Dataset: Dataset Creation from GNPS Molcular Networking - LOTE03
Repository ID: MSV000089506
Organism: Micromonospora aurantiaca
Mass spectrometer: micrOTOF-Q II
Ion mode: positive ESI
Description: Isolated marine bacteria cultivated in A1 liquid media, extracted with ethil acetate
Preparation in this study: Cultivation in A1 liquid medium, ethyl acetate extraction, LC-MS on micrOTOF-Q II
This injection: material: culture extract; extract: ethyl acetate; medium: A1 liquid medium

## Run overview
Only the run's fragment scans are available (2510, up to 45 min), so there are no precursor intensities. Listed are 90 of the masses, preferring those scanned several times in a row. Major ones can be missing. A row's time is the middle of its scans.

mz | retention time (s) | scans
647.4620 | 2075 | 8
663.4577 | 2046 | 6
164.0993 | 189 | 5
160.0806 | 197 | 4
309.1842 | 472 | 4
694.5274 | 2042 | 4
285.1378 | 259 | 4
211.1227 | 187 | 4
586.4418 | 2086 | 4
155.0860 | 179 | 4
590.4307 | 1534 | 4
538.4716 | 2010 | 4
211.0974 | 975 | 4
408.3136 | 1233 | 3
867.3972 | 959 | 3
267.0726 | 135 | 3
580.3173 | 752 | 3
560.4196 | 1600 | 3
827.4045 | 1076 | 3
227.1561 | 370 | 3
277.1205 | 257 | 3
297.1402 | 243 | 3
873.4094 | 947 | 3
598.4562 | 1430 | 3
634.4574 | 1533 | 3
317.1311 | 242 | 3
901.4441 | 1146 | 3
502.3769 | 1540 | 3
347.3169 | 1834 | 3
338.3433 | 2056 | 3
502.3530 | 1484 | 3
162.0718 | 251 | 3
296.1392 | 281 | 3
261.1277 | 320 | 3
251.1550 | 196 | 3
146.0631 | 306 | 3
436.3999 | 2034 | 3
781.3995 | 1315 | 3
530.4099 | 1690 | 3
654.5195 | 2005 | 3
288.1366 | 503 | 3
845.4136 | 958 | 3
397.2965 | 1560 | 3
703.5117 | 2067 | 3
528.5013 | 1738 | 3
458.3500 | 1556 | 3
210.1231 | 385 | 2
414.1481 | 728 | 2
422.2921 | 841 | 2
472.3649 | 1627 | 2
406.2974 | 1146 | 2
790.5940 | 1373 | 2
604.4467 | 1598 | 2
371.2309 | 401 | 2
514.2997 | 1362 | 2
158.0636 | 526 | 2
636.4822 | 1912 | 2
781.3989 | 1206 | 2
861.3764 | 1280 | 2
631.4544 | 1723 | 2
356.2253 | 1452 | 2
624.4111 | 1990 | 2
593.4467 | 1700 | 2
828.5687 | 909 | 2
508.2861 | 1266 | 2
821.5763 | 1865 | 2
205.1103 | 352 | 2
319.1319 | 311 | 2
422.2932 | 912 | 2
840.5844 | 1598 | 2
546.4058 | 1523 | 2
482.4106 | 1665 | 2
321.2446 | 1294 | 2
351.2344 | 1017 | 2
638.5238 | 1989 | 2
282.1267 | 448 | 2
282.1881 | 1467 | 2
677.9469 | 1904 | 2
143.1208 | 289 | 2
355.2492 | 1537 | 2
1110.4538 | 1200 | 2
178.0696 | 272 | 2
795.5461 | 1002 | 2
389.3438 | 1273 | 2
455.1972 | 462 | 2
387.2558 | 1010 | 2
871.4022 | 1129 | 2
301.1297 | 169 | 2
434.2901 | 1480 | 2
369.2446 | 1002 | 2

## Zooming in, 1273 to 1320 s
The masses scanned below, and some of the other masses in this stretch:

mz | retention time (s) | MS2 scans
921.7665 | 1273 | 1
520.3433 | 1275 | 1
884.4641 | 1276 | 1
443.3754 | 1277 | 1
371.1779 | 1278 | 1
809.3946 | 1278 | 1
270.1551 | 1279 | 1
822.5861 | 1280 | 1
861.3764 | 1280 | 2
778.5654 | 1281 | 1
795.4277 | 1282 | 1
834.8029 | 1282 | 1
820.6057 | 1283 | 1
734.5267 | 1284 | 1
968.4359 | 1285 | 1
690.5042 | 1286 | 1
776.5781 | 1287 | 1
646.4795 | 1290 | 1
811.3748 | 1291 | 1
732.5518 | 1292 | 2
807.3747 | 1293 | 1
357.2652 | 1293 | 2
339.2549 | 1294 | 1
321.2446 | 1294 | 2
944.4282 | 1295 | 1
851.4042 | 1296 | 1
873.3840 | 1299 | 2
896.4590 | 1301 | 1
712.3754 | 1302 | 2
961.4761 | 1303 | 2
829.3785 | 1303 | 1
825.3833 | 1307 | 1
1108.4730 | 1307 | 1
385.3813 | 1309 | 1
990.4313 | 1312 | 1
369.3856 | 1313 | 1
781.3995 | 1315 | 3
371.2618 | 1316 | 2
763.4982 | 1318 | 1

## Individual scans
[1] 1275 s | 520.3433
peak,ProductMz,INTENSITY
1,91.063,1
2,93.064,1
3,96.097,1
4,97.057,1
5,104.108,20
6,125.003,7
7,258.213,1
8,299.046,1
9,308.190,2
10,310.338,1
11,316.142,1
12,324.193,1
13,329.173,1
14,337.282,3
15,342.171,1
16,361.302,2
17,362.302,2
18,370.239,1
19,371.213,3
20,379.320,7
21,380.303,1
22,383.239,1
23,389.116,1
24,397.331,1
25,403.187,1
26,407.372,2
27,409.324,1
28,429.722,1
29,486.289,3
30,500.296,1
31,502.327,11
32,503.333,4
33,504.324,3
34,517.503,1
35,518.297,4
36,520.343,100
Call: Assigned ions: 502.327 C26H49NO6P+, 397.331 C24H45O4+, 379.320 C24H43O3+, 342.171 C13H29NO7P+, 329.173 C13H30O7P+, 324.193 C14H31NO5P+. Level 3: LPE 21:2 | C26H50NO7P | [M+H]+.

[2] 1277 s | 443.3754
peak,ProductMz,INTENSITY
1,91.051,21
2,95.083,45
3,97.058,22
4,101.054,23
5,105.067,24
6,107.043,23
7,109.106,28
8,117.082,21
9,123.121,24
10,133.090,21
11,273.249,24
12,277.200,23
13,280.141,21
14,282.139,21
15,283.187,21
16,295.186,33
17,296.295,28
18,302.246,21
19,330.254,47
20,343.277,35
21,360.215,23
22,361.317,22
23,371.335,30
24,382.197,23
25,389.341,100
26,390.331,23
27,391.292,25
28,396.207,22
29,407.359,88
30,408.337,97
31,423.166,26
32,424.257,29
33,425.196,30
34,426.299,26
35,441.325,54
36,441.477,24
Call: Neutral losses: 3 H2O to 389.341. Best ion formula, uncertain: C26H51O5+. Another ion of the same compound would help confirm this. Some main peaks are unassigned, so the spectrum may be mixed.

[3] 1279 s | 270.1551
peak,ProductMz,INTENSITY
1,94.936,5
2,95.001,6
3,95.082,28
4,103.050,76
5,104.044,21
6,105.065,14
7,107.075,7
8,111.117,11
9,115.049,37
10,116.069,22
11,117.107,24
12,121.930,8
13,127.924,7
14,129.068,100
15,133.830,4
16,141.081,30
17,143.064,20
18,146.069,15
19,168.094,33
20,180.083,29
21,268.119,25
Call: Fragments with one fitting formula: 115.049 C4H7N2O2+, 111.117 C8H15+, 105.065 C3H9N2O2+. No confident formula. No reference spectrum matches.

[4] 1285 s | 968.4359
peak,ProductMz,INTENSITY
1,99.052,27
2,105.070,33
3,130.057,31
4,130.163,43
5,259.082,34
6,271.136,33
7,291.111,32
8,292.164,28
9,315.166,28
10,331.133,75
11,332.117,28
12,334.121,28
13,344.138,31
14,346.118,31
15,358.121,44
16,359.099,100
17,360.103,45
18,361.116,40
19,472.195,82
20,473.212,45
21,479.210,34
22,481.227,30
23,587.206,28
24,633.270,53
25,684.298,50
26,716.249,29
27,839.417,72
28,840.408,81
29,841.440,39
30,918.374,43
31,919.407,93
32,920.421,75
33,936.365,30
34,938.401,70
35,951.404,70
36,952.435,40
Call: Neutral losses: NH3 to 951.404. No confident formula. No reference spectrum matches.

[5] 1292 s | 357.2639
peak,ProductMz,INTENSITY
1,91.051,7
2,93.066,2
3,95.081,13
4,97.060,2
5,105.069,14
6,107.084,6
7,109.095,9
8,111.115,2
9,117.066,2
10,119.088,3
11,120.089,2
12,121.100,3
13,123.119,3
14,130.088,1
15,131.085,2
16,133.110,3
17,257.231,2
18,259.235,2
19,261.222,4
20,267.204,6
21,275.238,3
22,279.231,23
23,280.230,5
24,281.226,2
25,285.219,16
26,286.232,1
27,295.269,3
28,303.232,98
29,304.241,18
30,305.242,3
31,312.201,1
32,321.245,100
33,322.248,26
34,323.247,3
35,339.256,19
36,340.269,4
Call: Fragments: 321.245 C20H33O3+, 303.232 C20H31O2+, 279.231 C18H31O2+. Ion C20H37O5+, likely [M+H]+ of C20H36O5; structure open. Confidence 0.92.

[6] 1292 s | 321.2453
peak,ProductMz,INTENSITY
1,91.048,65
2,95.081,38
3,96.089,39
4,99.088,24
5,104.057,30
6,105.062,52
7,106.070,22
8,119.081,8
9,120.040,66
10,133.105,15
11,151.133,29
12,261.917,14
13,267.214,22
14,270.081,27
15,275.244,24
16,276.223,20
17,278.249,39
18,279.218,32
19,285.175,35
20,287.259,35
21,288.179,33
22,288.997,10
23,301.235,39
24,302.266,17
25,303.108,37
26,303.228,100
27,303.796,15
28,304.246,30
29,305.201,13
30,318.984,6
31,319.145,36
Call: Neutral losses: H2S to 287.259, CH3NO to 276.223, 3 H2O to 267.214. No confident formula. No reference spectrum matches.

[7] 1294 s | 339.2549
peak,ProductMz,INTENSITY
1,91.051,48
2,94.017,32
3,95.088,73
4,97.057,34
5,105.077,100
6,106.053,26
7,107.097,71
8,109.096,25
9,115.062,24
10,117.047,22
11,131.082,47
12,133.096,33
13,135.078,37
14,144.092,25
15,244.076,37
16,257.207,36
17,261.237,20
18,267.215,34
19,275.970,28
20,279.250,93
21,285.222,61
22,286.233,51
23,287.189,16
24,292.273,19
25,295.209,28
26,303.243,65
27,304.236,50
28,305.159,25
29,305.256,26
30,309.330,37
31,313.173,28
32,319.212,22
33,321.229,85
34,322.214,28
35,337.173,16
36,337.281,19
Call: Neutral losses: 3 H2O to 285.222. The ion is C20H35O4+. Another ion of the same compound would help confirm this. Some main peaks are unassigned, so the spectrum may be mixed.

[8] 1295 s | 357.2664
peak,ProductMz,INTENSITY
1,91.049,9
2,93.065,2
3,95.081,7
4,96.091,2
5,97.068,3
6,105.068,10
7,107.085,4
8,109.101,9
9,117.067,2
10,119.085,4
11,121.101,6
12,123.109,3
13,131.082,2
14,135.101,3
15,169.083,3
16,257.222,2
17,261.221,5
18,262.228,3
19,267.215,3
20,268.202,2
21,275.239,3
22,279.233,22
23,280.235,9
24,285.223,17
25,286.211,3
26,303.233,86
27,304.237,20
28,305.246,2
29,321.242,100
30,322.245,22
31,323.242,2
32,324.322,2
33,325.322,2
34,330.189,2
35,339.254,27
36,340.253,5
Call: Fragment formulas: 321.242 C20H33O3+, 303.233 C20H31O2+. Ion C20H37O5+, likely [M+H]+ of C20H36O5; structure open. Confidence 0.91.

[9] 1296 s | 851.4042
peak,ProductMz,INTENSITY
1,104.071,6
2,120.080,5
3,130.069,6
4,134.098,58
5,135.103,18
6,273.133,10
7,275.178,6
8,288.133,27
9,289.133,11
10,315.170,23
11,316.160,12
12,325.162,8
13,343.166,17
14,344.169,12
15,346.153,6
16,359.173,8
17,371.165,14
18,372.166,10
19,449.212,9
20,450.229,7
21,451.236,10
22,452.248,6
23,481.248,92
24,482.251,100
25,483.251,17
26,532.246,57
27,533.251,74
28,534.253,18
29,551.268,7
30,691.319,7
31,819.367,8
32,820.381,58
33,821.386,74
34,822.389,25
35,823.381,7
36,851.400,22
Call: Neutral losses: CH2O to 821.386. Fragments with one fitting formula: 104.071 C4H10NO2+. No confident formula. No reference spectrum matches.

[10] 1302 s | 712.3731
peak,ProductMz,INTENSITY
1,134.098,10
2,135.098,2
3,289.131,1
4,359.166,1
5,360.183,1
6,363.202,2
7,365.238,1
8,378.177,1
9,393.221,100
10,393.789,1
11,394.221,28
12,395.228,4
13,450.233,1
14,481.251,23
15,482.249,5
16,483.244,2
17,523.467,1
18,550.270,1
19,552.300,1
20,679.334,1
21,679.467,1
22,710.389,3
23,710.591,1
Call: No confident formula. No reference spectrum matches.

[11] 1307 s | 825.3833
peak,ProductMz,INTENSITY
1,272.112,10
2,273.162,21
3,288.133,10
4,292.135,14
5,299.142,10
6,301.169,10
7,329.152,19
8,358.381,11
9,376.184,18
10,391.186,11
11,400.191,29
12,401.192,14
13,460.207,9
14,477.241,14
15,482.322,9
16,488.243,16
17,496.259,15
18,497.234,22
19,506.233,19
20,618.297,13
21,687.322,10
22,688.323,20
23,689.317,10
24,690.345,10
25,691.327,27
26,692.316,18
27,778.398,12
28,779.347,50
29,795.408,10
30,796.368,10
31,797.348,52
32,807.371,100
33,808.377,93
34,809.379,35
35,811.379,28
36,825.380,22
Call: Neutral losses: H2O to 807.371, C2H4 to 797.348. No confident formula. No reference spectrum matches.

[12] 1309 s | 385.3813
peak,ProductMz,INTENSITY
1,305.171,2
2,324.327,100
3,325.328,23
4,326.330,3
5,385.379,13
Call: Ion C23H49N2O2+, likely [M+H]+ of C23H48N2O2; structure open. Confidence 0.72.
Chance of each structure for C23H48N2O2 [M+H]+: 0.49 N,N-dimethyl-3-(octadecanoylamino)propan-1-amine oxide, CCCCCCCCCCCCCCCCCC(=O)NCCC[N+](C)(C)[O-]; 0.51 not listed

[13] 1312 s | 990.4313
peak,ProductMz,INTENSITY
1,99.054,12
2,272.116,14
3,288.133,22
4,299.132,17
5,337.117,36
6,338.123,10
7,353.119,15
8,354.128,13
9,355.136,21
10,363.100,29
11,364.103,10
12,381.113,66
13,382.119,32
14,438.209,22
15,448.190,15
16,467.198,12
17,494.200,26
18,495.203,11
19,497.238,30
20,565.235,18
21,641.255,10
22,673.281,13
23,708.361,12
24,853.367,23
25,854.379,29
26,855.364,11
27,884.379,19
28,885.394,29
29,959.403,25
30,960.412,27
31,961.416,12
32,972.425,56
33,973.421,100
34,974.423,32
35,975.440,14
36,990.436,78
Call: Neutral losses: H2O to 972.425, CH2O to 960.412. No confident formula. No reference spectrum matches.

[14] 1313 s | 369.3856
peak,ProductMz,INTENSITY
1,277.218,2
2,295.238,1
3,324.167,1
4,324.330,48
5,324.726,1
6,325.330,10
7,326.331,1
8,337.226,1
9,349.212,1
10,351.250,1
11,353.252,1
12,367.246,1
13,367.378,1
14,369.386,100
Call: Neutral losses: C2H7N to 324.330. Formula candidates: C23H49N2O+, score 0.22. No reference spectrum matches.

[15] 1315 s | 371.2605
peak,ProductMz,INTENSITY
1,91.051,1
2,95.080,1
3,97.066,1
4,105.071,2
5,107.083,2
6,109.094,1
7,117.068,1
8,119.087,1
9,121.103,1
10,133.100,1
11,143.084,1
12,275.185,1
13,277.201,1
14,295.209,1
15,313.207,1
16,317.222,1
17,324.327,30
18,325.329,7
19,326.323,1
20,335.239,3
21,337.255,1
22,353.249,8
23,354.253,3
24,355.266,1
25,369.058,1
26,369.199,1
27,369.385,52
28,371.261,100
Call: Neutral losses: H2O to 353.249. The ion is C24H35O3+. This scan alone may not settle the call.

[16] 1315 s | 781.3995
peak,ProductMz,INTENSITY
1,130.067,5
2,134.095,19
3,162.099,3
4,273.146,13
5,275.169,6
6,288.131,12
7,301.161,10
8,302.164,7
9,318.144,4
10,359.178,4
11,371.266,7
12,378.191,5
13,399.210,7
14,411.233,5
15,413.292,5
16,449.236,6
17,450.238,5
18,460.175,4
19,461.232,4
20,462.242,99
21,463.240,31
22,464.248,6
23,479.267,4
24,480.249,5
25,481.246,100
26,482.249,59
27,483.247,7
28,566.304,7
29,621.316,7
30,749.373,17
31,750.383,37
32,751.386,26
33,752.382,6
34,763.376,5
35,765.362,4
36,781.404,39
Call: Neutral losses: CH2O to 751.386, CH4O to 749.373. No confident formula. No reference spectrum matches.

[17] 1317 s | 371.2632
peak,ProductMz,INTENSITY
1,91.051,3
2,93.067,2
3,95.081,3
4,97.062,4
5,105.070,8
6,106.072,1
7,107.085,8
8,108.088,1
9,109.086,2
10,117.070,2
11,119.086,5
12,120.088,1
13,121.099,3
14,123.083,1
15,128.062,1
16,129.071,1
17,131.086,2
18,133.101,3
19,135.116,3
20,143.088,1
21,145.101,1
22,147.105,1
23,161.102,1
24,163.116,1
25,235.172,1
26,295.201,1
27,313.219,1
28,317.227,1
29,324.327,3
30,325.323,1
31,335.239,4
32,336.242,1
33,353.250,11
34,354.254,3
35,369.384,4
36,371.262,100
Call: Neutral losses: H2O to 353.250, 2 H2O to 335.239. Best ion formula, uncertain: C24H35O3+. This scan alone may not settle the call. Confidence 0.87.

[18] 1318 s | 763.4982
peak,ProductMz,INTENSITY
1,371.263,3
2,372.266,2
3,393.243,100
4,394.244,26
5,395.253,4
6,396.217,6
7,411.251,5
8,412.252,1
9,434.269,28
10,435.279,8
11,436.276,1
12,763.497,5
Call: Assigned ions: 435.279 C25H39O6+, 395.253 C24H36NaO3+. Best ion formula, uncertain: C48H68NaO6+. Confidence 0.64. Class: Steroids and steroid derivatives.

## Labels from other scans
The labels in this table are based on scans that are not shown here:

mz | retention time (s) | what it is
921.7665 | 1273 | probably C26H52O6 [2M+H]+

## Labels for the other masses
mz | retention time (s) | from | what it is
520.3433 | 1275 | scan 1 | LPE 21:2, C26H50NO7P [M+H]+
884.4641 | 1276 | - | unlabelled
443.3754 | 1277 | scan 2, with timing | probably [M+H-H2O]+ of the molecule that gives 921.7665 (C26H52O6)
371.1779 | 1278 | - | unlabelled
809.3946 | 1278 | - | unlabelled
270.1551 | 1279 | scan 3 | unlabelled
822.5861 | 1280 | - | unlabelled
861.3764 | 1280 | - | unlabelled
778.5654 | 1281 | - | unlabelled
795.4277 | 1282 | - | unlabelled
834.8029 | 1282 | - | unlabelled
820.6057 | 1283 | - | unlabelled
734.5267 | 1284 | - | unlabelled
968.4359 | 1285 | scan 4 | unlabelled
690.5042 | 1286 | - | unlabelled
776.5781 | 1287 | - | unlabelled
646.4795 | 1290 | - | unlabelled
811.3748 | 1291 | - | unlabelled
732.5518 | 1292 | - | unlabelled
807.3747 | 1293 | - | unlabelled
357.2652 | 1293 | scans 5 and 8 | probably C20H36O5 [M+H]+
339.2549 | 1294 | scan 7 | probably C20H35O4+ (the spectrum may be mixed)
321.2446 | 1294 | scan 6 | unlabelled
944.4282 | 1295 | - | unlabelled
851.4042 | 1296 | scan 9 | unlabelled
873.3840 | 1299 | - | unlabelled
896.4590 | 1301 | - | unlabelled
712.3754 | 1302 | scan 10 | unlabelled
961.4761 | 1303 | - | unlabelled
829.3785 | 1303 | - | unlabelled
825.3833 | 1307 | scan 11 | unlabelled
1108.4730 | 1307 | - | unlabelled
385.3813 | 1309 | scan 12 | probably C23H48N2O2 [M+H]+
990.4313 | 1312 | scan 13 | unlabelled
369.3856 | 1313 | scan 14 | unlabelled
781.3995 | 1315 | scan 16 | unlabelled
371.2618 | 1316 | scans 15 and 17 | probably C24H35O3+
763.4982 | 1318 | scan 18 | tentatively C48H68NaO6+

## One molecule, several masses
- At 1273 s, 2 masses probably come from one molecule, C26H52O6: 921.7665 [2M+H]+ and 443.3754 [M+H-H2O]+.